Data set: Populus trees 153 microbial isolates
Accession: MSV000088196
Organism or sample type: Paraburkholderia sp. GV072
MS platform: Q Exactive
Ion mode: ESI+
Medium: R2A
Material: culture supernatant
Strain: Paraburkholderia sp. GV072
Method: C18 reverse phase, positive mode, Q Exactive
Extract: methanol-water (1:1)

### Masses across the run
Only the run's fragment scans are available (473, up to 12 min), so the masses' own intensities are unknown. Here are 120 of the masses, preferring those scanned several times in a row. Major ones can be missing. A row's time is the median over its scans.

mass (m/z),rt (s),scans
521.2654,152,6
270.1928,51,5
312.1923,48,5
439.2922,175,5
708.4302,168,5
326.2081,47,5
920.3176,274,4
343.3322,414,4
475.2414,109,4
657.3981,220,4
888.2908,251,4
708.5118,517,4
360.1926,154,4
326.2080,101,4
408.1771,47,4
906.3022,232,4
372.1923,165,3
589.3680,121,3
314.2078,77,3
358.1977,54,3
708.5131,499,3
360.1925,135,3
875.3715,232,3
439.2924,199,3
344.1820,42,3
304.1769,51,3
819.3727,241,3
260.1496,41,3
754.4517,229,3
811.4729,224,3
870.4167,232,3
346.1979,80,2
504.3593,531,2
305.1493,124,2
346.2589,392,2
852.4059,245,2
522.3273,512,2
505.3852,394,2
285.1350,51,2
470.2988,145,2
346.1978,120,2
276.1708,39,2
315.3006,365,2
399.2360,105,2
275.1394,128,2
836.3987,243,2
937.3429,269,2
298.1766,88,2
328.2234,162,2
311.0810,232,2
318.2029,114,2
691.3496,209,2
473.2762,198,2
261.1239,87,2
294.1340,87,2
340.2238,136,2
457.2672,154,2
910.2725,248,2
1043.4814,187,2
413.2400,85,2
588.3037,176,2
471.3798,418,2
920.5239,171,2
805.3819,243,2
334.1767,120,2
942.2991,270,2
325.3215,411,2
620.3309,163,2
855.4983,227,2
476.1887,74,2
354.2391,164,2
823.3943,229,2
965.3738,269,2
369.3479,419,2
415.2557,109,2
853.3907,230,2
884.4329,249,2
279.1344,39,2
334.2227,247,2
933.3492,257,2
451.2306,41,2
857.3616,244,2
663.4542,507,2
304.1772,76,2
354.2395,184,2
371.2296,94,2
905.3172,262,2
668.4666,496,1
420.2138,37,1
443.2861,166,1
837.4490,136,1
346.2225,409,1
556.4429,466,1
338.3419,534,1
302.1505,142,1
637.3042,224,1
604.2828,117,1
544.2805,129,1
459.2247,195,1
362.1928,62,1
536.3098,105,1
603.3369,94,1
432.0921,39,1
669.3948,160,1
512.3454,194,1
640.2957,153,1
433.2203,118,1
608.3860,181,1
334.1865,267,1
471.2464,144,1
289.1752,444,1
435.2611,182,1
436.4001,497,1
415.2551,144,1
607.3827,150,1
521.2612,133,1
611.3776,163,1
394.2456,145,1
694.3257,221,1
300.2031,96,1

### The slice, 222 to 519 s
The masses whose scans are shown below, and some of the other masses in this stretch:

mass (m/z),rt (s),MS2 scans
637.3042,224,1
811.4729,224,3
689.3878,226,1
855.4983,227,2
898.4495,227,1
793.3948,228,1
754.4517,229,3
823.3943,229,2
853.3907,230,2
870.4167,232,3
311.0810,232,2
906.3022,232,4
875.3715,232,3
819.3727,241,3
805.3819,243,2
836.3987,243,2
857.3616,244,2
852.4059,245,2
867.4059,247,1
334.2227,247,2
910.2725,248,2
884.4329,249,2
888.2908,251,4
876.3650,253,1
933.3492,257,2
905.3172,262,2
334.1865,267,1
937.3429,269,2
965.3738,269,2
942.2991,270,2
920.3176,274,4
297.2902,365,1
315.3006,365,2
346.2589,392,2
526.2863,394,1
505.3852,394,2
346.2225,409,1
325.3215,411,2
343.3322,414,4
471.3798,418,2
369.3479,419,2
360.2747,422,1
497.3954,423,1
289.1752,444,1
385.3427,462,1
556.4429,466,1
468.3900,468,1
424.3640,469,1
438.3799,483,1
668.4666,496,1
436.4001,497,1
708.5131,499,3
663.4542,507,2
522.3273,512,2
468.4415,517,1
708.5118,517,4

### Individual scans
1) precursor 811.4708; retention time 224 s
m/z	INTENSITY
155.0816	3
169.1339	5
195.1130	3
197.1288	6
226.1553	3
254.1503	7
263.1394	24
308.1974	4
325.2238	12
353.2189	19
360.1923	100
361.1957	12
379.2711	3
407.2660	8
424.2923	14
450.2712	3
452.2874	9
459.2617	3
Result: Tentative composition C41H63N8O9+. Estimated probability 0.76.
Peaks: 325.2238 = C16H29N4O3+; 308.1974 = C16H26N3O3+; 263.1394 = C14H19N2O3+; 254.1503 = C12H20N3O3+; 197.1288 = C10H17N2O2+; 169.1339 = C9H17N2O+

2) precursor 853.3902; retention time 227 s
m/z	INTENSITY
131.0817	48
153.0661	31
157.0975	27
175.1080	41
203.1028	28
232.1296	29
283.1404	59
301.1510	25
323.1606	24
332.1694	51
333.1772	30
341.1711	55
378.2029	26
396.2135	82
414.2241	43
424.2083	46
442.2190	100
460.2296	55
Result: Tentative composition C32H57N10O17+. Estimated probability 0.67.
Peaks: 283.1404 = C12H19N4O4+; 232.1296 = C9H18N3O4+; 203.1028 = C8H15N2O4+; 175.1080 = C7H15N2O3+; 157.0975 = C7H13N2O2+; 153.0661 = C7H9N2O2+; 131.0817 = C5H11N2O2+
Candidates for C32H56N10O17 [M+H]+, with the chance of each: Gramibactin B, CCCCCCCC(=O)NC(C(=O)NC(C(=O)NC(C(=O)NC(CCC[N+]([O-])=NO)C(=O)NCC(=O)NC(CCC[N+]([O-])=NO)C(=O)O)C(C)O)C(C)O)C(O)C(=O)O (16%); not listed (84%)

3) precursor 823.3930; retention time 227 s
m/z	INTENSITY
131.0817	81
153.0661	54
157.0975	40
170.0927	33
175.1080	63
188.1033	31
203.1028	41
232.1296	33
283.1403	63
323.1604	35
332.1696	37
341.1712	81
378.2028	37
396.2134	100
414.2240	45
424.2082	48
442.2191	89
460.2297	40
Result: Fragments with one fitting formula: 170.0927 C7H12N3O2+, 157.0975 C7H13N2O2+, 153.0661 C7H9N2O2+, 131.0817 C5H11N2O2+.

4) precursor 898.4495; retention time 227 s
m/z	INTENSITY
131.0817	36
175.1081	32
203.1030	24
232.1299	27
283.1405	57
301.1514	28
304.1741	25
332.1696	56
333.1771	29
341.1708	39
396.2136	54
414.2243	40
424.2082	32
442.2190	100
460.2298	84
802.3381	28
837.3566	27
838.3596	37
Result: Fragments with one fitting formula: 131.0817 C5H11N2O2+.

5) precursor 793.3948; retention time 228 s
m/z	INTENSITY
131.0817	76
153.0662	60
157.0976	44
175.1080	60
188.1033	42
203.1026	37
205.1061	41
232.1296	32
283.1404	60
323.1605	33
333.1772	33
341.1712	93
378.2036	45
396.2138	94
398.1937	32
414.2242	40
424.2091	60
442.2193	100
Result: Fragments with one fitting formula: 157.0976 C7H13N2O2+, 153.0662 C7H9N2O2+, 131.0817 C5H11N2O2+.

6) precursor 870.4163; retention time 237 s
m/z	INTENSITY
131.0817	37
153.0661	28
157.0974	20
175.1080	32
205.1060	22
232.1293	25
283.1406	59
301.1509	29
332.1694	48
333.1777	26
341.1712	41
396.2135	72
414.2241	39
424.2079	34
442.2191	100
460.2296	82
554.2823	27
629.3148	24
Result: Fragments with one fitting formula: 157.0974 C7H13N2O2+, 153.0661 C7H9N2O2+, 131.0817 C5H11N2O2+.

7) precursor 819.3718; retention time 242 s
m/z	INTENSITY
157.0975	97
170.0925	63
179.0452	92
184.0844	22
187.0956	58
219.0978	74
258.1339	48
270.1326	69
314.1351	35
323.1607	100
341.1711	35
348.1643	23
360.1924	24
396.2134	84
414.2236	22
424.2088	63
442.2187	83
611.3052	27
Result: Fragments with one fitting formula: 170.0925 C7H12N3O2+, 157.0975 C7H13N2O2+.

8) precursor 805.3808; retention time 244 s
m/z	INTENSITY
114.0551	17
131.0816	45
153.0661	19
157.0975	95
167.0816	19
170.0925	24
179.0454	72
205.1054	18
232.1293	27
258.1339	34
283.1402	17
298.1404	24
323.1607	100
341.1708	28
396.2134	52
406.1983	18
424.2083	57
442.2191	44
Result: Fragments with one fitting formula: 170.0925 C7H12N3O2+, 167.0816 C8H11N2O2+, 157.0975 C7H13N2O2+, 153.0661 C7H9N2O2+, 131.0816 C5H11N2O2+, 114.0551 C5H8NO2+.

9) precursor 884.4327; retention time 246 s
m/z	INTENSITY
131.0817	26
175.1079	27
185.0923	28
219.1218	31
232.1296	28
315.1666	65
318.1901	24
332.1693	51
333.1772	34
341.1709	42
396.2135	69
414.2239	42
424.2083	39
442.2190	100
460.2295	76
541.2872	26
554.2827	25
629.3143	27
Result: Fragments with one fitting formula: 131.0817 C5H11N2O2+.

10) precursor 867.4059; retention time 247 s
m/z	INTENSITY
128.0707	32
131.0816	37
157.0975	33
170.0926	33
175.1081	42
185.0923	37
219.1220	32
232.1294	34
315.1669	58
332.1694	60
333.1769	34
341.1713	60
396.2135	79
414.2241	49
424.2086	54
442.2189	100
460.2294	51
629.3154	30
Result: Tentative composition C33H59N10O17+. Estimated probability 0.55.
Peaks: 333.1769 = C13H25N4O6+; 232.1294 = C9H18N3O4+; 219.1220 = C10H19O5+; 185.0923 = C8H13N2O3+; 175.1081 = C7H15N2O3+; 170.0926 = C7H12N3O2+; 157.0975 = C7H13N2O2+; 131.0816 = C5H11N2O2+; 128.0707 = C6H10NO2+

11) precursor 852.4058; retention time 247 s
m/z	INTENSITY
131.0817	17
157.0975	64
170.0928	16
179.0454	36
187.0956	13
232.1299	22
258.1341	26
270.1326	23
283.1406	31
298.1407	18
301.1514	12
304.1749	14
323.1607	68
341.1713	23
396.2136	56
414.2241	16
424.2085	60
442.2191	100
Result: Fragments with one fitting formula: 170.0928 C7H12N3O2+, 157.0975 C7H13N2O2+, 131.0817 C5H11N2O2+.

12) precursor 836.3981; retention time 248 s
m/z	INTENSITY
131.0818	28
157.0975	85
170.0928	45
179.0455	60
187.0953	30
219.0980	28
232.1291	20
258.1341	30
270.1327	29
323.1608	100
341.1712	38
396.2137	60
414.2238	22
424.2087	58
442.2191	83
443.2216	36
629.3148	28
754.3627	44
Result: Fragments with one fitting formula: 170.0928 C7H12N3O2+, 157.0975 C7H13N2O2+, 131.0818 C5H11N2O2+.

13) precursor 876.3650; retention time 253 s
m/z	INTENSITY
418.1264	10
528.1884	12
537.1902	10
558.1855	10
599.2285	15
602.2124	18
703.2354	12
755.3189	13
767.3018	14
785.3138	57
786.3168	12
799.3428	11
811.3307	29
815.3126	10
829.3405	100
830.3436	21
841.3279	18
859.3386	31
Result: Mass differences fit NH3 to 859.3386, H2O + NH3 to 841.3279.

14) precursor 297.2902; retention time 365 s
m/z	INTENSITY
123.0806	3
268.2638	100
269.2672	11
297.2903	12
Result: Tentative composition C18H37N2O+. Estimated probability 0.77.
Peaks: 297.2903 = precursor; 268.2638 = C17H34NO+ loss of CH3N

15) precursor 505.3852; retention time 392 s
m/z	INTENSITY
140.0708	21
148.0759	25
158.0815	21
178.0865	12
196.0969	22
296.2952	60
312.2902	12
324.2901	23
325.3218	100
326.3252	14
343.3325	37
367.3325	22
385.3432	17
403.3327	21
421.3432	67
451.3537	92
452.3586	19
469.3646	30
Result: C26H53N2O7+; most likely C26H52N2O7 as [M+H]+. No structure assigned. Estimated probability 0.98.
Peaks: 469.3646 = C26H49N2O5+ loss of 2 H2O; 451.3537 = C26H47N2O4+ loss of 3 H2O; 421.3432 = C25H45N2O3+; 403.3327 = C25H43N2O2+; 385.3432 = C22H45N2O3+ loss of C4H8O4; 367.3325 = C22H43N2O2+ loss of C4H10O5; 343.3325 = C20H43N2O2+ loss of C6H10O5; 325.3218 = C20H41N2O+ loss of C6H12O6; 324.2901 = C20H38NO2+ loss of C6H15NO5; 312.2902 = C19H38NO2+ loss of C7H15NO5; 296.2952 = C19H38NO+; 196.0969 = C10H14NO3+; 178.0865 = C10H12NO2+; 158.0815 = C7H12NO3+; 148.0759 = C9H10NO+; 140.0708 = C7H10NO2+

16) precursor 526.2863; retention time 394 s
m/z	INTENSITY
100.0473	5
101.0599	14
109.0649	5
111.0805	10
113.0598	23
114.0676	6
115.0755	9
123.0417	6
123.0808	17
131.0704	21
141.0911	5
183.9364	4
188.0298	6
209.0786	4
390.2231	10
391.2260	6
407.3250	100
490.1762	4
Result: Fragments with one fitting formula: 131.0704 C6H11O3+, 123.0808 C8H11O+, 115.0755 C6H11O2+, 113.0598 C6H9O2+, 111.0805 C7H11O+, 101.0599 C5H9O2+.

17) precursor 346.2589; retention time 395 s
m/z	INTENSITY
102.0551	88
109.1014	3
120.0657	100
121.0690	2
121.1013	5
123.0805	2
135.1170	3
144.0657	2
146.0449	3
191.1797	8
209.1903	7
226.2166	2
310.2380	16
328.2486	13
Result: C18H36NO5+; most likely C18H35NO5 as [M+H]+. No structure assigned. Estimated probability 0.99. Class: Carboxylic acids and derivatives.
Peaks: 328.2486 = C18H34NO4+ loss of H2O; 310.2380 = C18H32NO3+ loss of 2 H2O; 209.1903 = C14H25O+ loss of C4H11NO4; 121.1013 = C9H13+; 120.0657 = C4H10NO3+; 102.0551 = C4H8NO2+

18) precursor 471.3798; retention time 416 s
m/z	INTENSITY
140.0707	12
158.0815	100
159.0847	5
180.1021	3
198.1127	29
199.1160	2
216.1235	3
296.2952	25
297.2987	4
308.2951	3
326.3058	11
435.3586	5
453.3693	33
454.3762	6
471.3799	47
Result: C26H51N2O5+; most likely C26H50N2O5 as [M+H]+. No structure assigned. Estimated probability 0.77.
Peaks: 471.3799 = precursor; 453.3693 = C26H49N2O4+ loss of H2O; 435.3586 = C26H47N2O3+ loss of 2 H2O; 326.3058 = C20H40NO2+ loss of C6H11NO3; 296.2952 = C19H38NO+ loss of C7H13NO4; 198.1127 = C10H16NO3+; 158.0815 = C7H12NO3+; 140.0707 = C7H10NO2+

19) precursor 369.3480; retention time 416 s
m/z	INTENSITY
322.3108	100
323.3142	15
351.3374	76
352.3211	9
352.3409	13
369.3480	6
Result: C22H45N2O2+; most likely C22H44N2O2 as [M+H]+. No structure assigned. Estimated probability 0.95.
Peaks: 369.3480 = precursor; 352.3211 = C22H42NO2+ loss of NH3; 351.3374 = C22H43N2O+ loss of H2O; 322.3108 = C21H40NO+ loss of CH5NO

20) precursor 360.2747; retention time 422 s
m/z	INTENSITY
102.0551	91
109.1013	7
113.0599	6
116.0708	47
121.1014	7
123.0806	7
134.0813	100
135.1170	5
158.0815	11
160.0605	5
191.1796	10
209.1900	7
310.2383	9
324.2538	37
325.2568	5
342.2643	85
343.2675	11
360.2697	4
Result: C19H38NO5+; most likely C19H37NO5 as [M+H]+. No structure assigned. Estimated probability 1.00. Class: Carboxylic acids and derivatives.
Peaks: 342.2643 = C19H36NO4+ loss of H2O; 324.2538 = C19H34NO3+ loss of 2 H2O; 310.2383 = C18H32NO3+; 209.1900 = C14H25O+ loss of C5H13NO4; 191.1796 = C14H23+; 160.0605 = C6H10NO4+; 158.0815 = C7H12NO3+; 135.1170 = C10H15+; 134.0813 = C5H12NO3+; 123.0806 = C8H11O+; 121.1014 = C9H13+; 116.0708 = C5H10NO2+; 113.0599 = C6H9O2+; 109.1013 = C8H13+; 102.0551 = C4H8NO2+

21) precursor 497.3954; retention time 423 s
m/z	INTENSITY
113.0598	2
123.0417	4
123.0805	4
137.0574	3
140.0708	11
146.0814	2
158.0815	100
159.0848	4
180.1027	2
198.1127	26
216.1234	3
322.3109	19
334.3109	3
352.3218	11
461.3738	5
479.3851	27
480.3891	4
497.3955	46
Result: C28H53N2O5+; most likely C28H52N2O5 as [M+H]+. No structure assigned. Estimated probability 0.74.
Peaks: 497.3955 = precursor; 479.3851 = C28H51N2O4+ loss of H2O; 461.3738 = C28H49N2O3+ loss of 2 H2O; 352.3218 = C22H42NO2+ loss of C6H11NO3; 322.3109 = C21H40NO+ loss of C7H13NO4; 198.1127 = C10H16NO3+; 158.0815 = C7H12NO3+; 140.0708 = C7H10NO2+

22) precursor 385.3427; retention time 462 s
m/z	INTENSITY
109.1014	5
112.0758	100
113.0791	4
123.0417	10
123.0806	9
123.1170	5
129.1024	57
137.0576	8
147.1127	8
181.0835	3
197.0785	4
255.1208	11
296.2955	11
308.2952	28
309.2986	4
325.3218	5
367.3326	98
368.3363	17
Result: C22H45N2O3+; most likely C22H44N2O3 as [M+H]+. No structure assigned. Estimated probability 0.88. Class: Carboxylic acids and derivatives.
Peaks: 367.3326 = C22H43N2O2+ loss of H2O; 325.3218 = C20H41N2O+ loss of C2H4O2; 308.2952 = C20H38NO+ loss of C2H7NO2; 296.2955 = C19H38NO+ loss of C3H7NO2; 147.1127 = C6H15N2O2+; 129.1024 = C6H13N2O+; 123.1170 = C9H15+; 123.0806 = C8H11O+; 112.0758 = C6H10NO+; 109.1014 = C8H13+

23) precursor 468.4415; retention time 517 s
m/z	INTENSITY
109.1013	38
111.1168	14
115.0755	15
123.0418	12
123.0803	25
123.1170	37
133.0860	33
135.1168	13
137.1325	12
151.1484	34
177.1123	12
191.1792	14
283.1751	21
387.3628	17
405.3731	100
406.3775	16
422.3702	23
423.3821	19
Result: C29H58NO3+; most likely C29H54O3 as [M+NH4]+. No structure assigned. Estimated probability 0.90.
Peaks: 423.3821 = C27H51O3+ loss of C2H7N; 405.3731 = C27H49O2+; 387.3628 = C27H47O+; 191.1792 = C14H23+; 151.1484 = C11H19+; 137.1325 = C10H17+; 135.1168 = C10H15+; 123.1170 = C9H15+; 123.0803 = C8H11O+; 115.0755 = C6H11O2+; 111.1168 = C8H15+; 109.1013 = C8H13+

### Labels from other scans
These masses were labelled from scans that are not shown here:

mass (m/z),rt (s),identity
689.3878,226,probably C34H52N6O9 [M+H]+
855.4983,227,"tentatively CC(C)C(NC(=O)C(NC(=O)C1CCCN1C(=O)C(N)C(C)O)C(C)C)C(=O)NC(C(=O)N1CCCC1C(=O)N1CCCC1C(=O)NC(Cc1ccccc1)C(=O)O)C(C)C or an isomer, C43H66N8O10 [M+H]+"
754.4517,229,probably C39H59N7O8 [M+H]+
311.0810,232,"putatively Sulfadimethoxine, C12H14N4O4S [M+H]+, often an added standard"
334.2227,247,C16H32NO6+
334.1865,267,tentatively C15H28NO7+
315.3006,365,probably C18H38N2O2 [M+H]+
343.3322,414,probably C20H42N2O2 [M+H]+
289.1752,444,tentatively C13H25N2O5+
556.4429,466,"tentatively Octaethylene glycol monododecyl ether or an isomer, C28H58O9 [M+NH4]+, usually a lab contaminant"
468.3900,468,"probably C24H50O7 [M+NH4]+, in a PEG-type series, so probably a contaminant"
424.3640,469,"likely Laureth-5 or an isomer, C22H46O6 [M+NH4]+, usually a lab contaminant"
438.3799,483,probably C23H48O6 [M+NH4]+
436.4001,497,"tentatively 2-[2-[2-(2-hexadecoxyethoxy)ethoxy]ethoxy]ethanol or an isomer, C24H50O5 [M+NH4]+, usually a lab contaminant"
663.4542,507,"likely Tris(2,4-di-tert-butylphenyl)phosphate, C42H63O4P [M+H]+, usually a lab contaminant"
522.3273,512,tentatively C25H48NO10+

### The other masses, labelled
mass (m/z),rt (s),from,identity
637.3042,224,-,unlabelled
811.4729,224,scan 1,tentatively C41H63N8O9+
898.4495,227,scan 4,unlabelled
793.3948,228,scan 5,unlabelled
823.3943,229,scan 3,unlabelled
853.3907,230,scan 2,tentatively C32H57N10O17+
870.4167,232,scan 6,unlabelled
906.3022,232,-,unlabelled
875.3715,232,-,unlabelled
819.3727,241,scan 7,unlabelled
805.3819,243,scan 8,unlabelled
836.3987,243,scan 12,unlabelled
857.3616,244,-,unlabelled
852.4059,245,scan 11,unlabelled
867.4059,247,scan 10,tentatively C33H59N10O17+
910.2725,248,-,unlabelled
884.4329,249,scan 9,unlabelled
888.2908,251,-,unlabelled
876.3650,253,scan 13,unlabelled
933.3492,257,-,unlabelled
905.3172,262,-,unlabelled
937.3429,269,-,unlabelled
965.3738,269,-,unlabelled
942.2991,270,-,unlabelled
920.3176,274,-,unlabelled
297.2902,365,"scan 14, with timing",probably [M+H-H2O]+ of the molecule that gives 315.3006 (C18H38N2O2)
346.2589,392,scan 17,probably C18H35NO5 [M+H]+
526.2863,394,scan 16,unlabelled
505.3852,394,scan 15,probably C26H52N2O7 [M+H]+
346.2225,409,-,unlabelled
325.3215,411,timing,probably [M+H-H2O]+ of the molecule that gives 343.3322 (C20H42N2O2)
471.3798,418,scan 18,probably C26H50N2O5 [M+H]+
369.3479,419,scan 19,probably C22H44N2O2 [M+H]+
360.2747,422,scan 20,probably C19H37NO5 [M+H]+
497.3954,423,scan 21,probably C28H52N2O5 [M+H]+
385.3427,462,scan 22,probably C22H44N2O3 [M+H]+
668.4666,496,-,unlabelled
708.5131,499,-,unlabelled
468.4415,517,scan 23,probably C29H54O3 [M+NH4]+
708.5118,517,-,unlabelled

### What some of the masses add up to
- At 365 s, 2 masses probably come from one molecule, C18H38N2O2: 315.3006 [M+H]+ and 297.2902 [M+H-H2O]+.
- At 414 s, 2 masses probably come from one molecule, C20H42N2O2: 343.3322 [M+H]+ and 325.3215 [M+H-H2O]+.